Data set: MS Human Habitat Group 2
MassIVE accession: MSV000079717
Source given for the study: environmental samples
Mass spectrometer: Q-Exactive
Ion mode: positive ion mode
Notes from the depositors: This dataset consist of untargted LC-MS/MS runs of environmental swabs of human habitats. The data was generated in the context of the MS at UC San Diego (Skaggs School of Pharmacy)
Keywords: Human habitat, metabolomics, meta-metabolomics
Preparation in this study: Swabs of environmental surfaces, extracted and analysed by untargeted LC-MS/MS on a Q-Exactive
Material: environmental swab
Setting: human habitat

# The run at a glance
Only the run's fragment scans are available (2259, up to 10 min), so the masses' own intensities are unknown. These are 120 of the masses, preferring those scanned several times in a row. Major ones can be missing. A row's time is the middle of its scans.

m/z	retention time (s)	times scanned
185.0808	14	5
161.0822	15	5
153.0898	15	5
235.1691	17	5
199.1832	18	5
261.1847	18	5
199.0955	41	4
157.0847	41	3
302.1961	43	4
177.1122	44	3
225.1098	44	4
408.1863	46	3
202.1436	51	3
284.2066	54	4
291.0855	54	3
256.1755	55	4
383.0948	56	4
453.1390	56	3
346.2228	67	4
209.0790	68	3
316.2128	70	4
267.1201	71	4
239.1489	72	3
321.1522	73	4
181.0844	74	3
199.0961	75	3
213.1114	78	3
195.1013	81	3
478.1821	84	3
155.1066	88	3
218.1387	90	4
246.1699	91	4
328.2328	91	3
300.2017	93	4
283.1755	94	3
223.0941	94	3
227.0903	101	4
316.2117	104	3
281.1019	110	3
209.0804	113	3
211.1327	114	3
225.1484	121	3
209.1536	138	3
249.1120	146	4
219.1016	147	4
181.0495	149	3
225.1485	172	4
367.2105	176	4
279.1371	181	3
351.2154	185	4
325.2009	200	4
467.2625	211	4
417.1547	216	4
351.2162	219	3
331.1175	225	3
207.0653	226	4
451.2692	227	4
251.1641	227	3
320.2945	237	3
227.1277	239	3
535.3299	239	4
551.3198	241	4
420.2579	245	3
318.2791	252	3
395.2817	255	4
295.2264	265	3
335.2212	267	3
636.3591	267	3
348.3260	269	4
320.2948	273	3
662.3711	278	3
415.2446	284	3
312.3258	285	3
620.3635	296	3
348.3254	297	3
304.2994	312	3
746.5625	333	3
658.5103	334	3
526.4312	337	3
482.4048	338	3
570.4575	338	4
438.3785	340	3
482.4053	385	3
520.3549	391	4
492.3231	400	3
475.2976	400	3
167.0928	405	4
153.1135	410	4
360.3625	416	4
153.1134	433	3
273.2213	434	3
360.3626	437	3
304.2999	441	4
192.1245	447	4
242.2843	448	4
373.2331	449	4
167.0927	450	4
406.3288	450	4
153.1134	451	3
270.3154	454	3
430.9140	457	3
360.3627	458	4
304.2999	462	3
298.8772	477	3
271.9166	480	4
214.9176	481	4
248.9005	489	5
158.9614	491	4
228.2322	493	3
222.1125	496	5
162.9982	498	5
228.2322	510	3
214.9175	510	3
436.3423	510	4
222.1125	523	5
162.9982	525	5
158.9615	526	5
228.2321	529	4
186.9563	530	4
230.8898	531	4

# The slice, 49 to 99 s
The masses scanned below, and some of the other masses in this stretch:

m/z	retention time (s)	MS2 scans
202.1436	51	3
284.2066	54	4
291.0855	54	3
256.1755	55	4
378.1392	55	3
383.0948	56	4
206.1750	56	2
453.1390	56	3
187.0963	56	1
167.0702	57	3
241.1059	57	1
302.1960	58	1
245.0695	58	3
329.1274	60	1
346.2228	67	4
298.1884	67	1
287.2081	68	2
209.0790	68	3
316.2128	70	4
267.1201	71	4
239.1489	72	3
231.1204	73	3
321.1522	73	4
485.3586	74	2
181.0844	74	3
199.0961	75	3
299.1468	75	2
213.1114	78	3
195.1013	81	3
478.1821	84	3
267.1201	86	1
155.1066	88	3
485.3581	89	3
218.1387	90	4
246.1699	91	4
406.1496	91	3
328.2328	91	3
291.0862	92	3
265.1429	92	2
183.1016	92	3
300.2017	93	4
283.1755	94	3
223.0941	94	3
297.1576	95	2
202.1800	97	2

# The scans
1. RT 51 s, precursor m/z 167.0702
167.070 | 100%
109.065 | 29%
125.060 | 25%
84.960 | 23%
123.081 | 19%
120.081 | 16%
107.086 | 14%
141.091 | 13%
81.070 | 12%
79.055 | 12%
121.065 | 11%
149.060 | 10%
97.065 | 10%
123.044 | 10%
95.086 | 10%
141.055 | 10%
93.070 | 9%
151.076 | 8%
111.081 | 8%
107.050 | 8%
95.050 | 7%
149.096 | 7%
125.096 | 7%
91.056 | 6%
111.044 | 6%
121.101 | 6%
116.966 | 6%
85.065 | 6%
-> Precursor loses C2H2O to 125.060, CO2 to 123.081, CH2O2 to 121.065, C3H2O3 to 81.070. By mass alone: 141.055 C7H9O3+, 125.060 C7H9O2+, 123.081 C8H11O+, 123.044 C7H7O2+, 121.065 C8H9O+, 111.081 C7H11O+, 111.044 C6H7O2+, 109.065 C7H9O+, 107.086 C8H11+, 107.050 C7H7O+, 97.065 C6H9O+, 95.086 C7H11+, 95.050 C6H7O+, 93.070 C7H9+, 85.065 C5H9O+, 81.070 C6H9+, 79.055 C6H7+.

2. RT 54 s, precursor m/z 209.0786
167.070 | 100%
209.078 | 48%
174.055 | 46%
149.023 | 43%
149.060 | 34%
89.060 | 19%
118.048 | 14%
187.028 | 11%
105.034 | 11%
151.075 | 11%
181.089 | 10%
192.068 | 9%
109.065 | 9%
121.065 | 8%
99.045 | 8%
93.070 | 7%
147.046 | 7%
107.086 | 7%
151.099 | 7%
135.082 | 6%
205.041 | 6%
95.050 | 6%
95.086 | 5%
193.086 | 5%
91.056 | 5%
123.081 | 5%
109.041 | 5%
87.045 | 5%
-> C9H14NaO4+; most likely C9H14O4 as [M+Na]+. No structure assigned. Another ion of the same compound would help confirm this. Confidence 0.81.
Peak assignments:
87.045: C4H7O2+
89.060: C4H9O2+
93.070: C7H9+
95.050: C6H7O+
95.086: C7H11+
99.045: C5H7O2+
105.034: C7H5O+
107.086: C8H11+
109.065: C7H9O+
121.065: C8H9O+
123.081: C8H11O+ (CH3NaO3 lost)
149.060: C9H9O2+
151.075: C9H11O2+
167.070: C9H11O3+
209.078: precursor

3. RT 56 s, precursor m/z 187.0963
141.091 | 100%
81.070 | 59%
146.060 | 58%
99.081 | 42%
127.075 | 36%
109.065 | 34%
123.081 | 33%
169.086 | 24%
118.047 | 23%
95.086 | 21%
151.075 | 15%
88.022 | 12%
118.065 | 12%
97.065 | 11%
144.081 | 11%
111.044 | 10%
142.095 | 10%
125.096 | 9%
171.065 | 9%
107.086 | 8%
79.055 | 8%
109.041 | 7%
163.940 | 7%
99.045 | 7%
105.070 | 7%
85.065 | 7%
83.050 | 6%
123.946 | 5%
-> C9H15O4+; most likely C9H14O4 as [M+H]+. No structure assigned. Confidence 0.83.
Peak assignments:
79.055: C6H7+
81.070: C6H9+
83.050: C5H7O+
85.065: C5H9O+
95.086: C7H11+ (C2H4O4 lost)
97.065: C6H9O+ (C3H6O3 lost)
99.045: C5H7O2+ (C4H8O2 lost)
99.081: C6H11O+ (C3H4O3 lost)
105.070: C8H9+
107.086: C8H11+ (CH4O4 lost)
109.065: C7H9O+ (C2H6O3 lost)
111.044: C6H7O2+ (C3H8O2 lost)
123.081: C8H11O+ (CH2O2 + H2O lost)
125.096: C8H13O+ (CH2O3 lost)
127.075: C7H11O2+ (C2H4O2 lost)
141.091: C8H13O2+ (CH2O2 lost)
151.075: C9H11O2+ (2 H2O lost)
169.086: C9H13O3+ (H2O lost)
171.065: C8H11O4+ (CH4 lost)

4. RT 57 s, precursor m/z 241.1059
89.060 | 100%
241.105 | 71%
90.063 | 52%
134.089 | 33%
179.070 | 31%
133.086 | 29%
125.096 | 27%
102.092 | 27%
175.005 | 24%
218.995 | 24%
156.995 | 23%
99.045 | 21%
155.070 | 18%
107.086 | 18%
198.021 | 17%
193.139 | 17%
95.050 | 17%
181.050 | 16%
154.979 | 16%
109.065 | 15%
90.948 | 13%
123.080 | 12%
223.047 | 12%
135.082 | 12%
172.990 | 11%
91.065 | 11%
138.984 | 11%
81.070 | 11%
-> Tentative composition C10H18NaO5+.

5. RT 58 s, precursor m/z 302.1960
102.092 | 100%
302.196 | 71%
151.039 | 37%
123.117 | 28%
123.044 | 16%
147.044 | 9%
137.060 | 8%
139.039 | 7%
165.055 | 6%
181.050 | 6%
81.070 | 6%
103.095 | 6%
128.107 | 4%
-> [M+H]+ of C15H27NO5, probably CC1(C)CC(OC(=O)CCC(=O)O)CC(C)(C)N1CCO. Confidence 0.71.
Peak assignments:
81.070: C6H9+
102.092: C5H12NO+
123.044: C7H7O2+
123.117: C9H15+
128.107: C7H14NO+
137.060: C8H9O2+
139.039: C7H7O3+
147.044: C9H7O2+
151.039: C8H7O3+
165.055: C9H9O3+
302.196: precursor
Candidates for C15H27NO5 [M+H]+, with the chance of each:
CC1(C)CC(OC(=O)CCC(=O)O)CC(C)(C)N1CCO, p=0.71
none of these, p=0.29

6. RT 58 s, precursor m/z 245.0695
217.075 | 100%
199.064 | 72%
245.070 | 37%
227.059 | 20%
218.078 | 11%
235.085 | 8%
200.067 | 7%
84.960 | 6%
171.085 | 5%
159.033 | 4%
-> Likely metal adduct ion. Confidence 0.85.

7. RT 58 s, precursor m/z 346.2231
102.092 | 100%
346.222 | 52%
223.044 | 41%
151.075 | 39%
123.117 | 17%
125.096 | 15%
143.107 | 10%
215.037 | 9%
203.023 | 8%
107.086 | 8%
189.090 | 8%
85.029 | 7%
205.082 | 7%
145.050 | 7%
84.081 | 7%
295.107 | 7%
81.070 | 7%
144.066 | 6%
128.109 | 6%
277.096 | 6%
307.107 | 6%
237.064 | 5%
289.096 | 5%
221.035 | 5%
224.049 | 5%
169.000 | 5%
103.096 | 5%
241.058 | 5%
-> Tentative composition C17H32NO6+. A better scan would help confirm this. Confidence 0.56.
Peak assignments:
81.070: C6H9+
84.081: C5H10N+
85.029: C4H5O2+
102.092: C5H12NO+
107.086: C8H11+
123.117: C9H15+
125.096: C8H13O+
143.107: C8H15O2+
144.066: C6H10NO3+
145.050: C6H9O4+
151.075: C9H11O2+
346.222: precursor
Candidates for C17H31NO6 [M+H]+, with the chance of each:
CC1(C)CC(OC(=O)CCC(=O)OCCO)CC(C)(C)N1CCO (in silico), p=0.09
CC1(C)CC(OCCOC(=O)CCC(=O)O)CC(C)(C)N1CCO (in silico), p=0.03
none of these, p=0.88

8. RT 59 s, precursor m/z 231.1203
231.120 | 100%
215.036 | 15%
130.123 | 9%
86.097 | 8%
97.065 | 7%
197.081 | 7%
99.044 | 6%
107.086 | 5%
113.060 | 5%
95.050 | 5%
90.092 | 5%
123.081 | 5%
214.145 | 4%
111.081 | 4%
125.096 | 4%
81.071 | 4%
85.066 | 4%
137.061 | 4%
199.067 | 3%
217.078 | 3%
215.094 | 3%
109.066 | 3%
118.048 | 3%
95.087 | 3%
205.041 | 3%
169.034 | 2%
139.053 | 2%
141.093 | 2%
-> By mass alone: 107.086 C8H11+, 90.092 C4H12NO+, 86.097 C5H12N+.

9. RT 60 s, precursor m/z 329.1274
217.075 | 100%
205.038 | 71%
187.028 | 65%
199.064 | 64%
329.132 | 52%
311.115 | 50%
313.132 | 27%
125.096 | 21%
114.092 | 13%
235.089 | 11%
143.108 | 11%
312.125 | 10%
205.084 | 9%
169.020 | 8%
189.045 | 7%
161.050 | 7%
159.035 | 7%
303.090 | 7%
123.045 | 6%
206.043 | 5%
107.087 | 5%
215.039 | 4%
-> Tentative formulas, best first: C13H21N4O4S+ 0.20. By mass alone: 125.096 C8H13O+, 114.092 C6H12NO+.

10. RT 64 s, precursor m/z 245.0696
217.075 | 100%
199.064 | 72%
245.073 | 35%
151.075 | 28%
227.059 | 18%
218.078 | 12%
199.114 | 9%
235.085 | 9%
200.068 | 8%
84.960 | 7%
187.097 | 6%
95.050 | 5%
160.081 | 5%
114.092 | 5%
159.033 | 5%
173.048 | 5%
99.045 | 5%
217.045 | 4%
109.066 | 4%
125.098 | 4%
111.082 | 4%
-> Likely metal adduct ion. A better scan would help confirm this. Confidence 0.83.

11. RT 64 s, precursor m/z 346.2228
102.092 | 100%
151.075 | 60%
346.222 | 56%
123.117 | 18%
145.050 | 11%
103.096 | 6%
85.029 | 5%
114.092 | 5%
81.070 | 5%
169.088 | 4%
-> C17H32NO6+; most likely C17H31NO6 as [M+H]+. No structure assigned. A better scan would help confirm this. Confidence 0.90.
Peak assignments:
81.070: C6H9+
85.029: C4H5O2+
102.092: C5H12NO+
114.092: C6H12NO+
123.117: C9H15+
145.050: C6H9O4+
151.075: C9H11O2+
346.222: precursor
Candidates for C17H31NO6 [M+H]+, with the chance of each:
CC1(C)CC(OC(=O)CCC(=O)OCCO)CC(C)(C)N1CCO (in silico), p=0.14
CC1(C)CC(OCCOC(=O)CCC(=O)O)CC(C)(C)N1CCO (in silico), p=0.05
none of these, p=0.81

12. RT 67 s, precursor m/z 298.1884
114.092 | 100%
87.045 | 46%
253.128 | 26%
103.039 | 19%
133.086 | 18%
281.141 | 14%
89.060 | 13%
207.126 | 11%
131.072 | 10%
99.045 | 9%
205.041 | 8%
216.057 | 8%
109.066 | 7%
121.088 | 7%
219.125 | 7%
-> Precursor loses C3H9NO2 to 207.126. By mass alone: 114.092 C6H12NO+, 89.060 C4H9O2+, 87.045 C4H7O2+.

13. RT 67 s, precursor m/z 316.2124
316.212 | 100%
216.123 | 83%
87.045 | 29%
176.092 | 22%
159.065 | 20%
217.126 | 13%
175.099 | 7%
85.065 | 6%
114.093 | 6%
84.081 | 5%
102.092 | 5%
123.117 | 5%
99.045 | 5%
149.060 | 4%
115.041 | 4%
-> Tentatively COC(=O)CCC(=O)OCCN1C(C)(C)CC(O)CC1(C)C (C16H29NO5, [M+H]+). Confidence 0.62.
Peak assignments:
84.081: C5H10N+
85.065: C5H9O+
87.045: C4H7O2+
99.045: C5H7O2+
102.092: C5H12NO+
123.117: C9H15+
149.060: C9H9O2+
159.065: C7H11O4+
176.092: C7H14NO4+
216.123: C10H18NO4+
316.212: precursor
Candidates for C16H29NO5 [M+H]+, with the chance of each:
COC(=O)CCC(=O)OCCN1C(C)(C)CC(O)CC1(C)C, p=0.62
C=C(CC(=O)OC)OOCCN1C(C)(C)CC(O)CC1(C)C, p=0.06
COC(=O)CCC(=O)OCCN1C(C)(C)CCC(O)C1(C)C, p=0.03
none of these, p=0.29

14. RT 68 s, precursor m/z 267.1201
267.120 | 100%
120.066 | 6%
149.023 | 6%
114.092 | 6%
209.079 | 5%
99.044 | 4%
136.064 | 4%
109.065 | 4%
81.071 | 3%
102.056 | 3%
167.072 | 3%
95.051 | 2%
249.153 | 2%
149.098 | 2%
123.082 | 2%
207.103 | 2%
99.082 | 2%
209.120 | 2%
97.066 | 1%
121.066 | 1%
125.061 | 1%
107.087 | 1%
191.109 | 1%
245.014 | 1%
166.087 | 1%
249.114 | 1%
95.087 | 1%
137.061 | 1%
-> Tentative composition C12H20NaO5+. A better scan would help confirm this.

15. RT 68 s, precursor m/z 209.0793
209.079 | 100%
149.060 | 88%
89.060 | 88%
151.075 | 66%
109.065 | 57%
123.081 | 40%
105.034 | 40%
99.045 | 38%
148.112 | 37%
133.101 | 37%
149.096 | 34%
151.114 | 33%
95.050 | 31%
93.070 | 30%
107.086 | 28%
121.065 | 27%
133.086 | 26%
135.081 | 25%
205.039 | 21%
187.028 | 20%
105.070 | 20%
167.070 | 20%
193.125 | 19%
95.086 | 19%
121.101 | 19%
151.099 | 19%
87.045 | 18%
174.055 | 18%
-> Precursor loses C2H2O to 167.070. By mass alone: 135.081 C9H11O+, 123.081 C8H11O+, 121.101 C9H13+, 121.065 C8H9O+, 109.065 C7H9O+, 107.086 C8H11+, 105.070 C8H9+, 99.045 C5H7O2+, 95.086 C7H11+, 95.050 C6H7O+, 93.070 C7H9+, 89.060 C4H9O2+, 87.045 C4H7O2+.

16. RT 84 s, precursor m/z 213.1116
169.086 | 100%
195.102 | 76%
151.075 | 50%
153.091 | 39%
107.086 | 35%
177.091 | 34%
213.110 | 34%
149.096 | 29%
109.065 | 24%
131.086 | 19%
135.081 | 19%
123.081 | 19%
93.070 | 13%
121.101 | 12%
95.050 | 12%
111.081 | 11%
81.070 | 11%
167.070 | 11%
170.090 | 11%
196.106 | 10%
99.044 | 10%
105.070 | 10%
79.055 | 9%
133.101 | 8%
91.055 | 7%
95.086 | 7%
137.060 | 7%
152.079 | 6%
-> Ion formula C11H17O4+; adduct and structure open. A better scan would help confirm this. Confidence 0.96.
Peak assignments:
79.055: C6H7+
81.070: C6H9+
91.055: C7H7+
93.070: C7H9+
95.050: C6H7O+
95.086: C7H11+
99.044: C5H7O2+
105.070: C8H9+
107.086: C8H11+
109.065: C7H9O+
111.081: C7H11O+
121.101: C9H13+ (C2H4O4 lost)
123.081: C8H11O+ (C3H6O3 lost)
131.086: C10H11+
135.081: C9H11O+ (C2H6O3 lost)
137.060: C8H9O2+ (C3H8O2 lost)
149.096: C10H13O+ (CH2O2 + H2O lost)
151.075: C9H11O2+ (C2H6O2 lost)
153.091: C9H13O2+ (C2H4O2 lost)
167.070: C9H11O3+ (C2H6O lost)
169.086: C9H13O3+ (C2H4O lost)
177.091: C11H13O2+ (2 H2O lost)
195.102: C11H15O3+ (H2O lost)
213.110: precursor

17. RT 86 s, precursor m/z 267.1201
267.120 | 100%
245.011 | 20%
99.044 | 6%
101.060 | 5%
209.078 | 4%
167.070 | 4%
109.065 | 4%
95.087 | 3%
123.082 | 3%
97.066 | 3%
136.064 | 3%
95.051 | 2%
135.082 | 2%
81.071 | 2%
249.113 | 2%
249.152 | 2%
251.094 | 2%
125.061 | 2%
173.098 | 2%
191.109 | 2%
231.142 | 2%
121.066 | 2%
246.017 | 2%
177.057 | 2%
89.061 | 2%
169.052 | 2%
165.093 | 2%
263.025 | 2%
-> Tentative composition C12H20NaO5+. A better scan would help confirm this.

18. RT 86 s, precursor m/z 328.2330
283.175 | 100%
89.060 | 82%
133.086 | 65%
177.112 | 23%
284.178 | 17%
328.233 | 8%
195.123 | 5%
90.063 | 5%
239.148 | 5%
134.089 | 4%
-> Tentatively CCOCCOCCOCCOCCOCCOCCO (C14H30O7, [M+NH4]+). Confidence 0.62. Class: Organooxygen compounds.
Peak assignments:
89.060: C4H9O2+
177.112: C8H17O4+
195.123: C8H19O5+
239.148: C10H23O6+ (C4H11NO lost)
283.175: C12H27O7+ (C2H7N lost)
328.233: precursor
Candidates for C14H30O7 [M+NH4]+, with the chance of each:
CCOCCOCCOCCOCCOCCOCCO, p=0.62
none of these, p=0.38

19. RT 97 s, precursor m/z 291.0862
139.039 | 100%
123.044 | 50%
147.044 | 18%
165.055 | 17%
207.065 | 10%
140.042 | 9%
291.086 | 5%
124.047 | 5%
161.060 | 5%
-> Putatively epicatechin (C15H14O6, [M+H]+): Oc1cc(O)c2c(c1)OC(c1ccc(O)c(O)c1)C(O)C2 The isomer 3`,4,4`,5,7-Pentahydroxyflavan (Oc1cc(O)c2c(c1)OC(c1ccc(O)c(O)c1)CC2O) fits about as well. Class: Phenylpropanoids and polyketides / Flavonoids.
Peak assignments:
123.044: C7H7O2+
139.039: C7H7O3+
147.044: C9H7O2+
161.060: C10H9O2+
165.055: C9H9O3+
207.065: C11H11O4+ (C4H4O2 lost)
291.086: precursor

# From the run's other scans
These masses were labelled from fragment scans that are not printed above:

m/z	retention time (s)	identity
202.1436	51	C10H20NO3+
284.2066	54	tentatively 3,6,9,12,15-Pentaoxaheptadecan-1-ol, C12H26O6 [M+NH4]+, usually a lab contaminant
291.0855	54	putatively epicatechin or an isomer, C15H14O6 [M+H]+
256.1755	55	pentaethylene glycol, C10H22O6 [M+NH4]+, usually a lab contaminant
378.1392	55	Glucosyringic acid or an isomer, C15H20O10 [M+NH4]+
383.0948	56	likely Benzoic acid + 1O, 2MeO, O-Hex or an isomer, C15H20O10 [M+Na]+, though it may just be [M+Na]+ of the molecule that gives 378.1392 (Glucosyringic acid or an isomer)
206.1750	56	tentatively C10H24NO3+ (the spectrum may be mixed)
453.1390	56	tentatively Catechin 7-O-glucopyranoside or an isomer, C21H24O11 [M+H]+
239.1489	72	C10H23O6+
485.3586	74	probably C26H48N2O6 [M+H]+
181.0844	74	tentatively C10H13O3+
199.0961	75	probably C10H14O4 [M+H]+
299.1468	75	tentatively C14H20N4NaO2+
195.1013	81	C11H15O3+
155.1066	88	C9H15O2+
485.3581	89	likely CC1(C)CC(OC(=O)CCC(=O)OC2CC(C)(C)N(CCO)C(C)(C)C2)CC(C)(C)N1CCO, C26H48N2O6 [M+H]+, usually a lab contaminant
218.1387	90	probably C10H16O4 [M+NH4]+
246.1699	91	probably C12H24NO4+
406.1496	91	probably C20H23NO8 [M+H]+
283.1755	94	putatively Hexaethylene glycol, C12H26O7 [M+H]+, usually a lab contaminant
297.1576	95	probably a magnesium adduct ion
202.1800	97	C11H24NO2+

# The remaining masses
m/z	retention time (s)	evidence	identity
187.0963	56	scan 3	probably C9H14O4 [M+H]+
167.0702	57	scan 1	not assigned
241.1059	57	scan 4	tentatively C10H18NaO5+
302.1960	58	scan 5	likely CC1(C)CC(OC(=O)CCC(=O)O)CC(C)(C)N1CCO, C15H27NO5 [M+H]+, usually a lab contaminant
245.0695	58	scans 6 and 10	probably a metal adduct ion
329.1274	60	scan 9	not assigned
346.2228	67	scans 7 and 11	probably C17H31NO6 [M+H]+
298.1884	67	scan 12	not assigned
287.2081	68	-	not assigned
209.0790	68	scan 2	probably C9H14O4 [M+Na]+
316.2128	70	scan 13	tentatively COC(=O)CCC(=O)OCCN1C(C)(C)CC(O)CC1(C)C, C16H29NO5 [M+H]+, usually a lab contaminant
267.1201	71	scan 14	tentatively C12H20NaO5+
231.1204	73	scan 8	not assigned
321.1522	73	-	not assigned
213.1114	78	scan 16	probably C11H17O4+
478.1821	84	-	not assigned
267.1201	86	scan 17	tentatively C12H20NaO5+
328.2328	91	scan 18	tentatively CCOCCOCCOCCOCCOCCOCCO, C14H30O7 [M+NH4]+, usually a lab contaminant
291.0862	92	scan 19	putatively epicatechin or an isomer, C15H14O6 [M+H]+
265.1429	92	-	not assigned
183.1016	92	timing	probably [M+H-H2O]+ of the molecule that gives 218.1387 (C10H16O4)
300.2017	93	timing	probably [M+NH4]+ of the molecule that gives 283.1755 (putatively Hexaethylene glycol), usually a lab contaminant
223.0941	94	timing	probably [M+Na]+ of the molecule that gives 218.1387 (C10H16O4)

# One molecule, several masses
- At 90 s, 3 masses probably come from one molecule, C10H16O4: 218.1387 [M+NH4]+, 223.0941 [M+Na]+ and 183.1016 [M+H-H2O]+.
- At 94 s, 2 masses probably come from one molecule, putatively Hexaethylene glycol (C12H26O7), usually a lab contaminant: 283.1755 [M+H]+ and 300.2017 [M+NH4]+.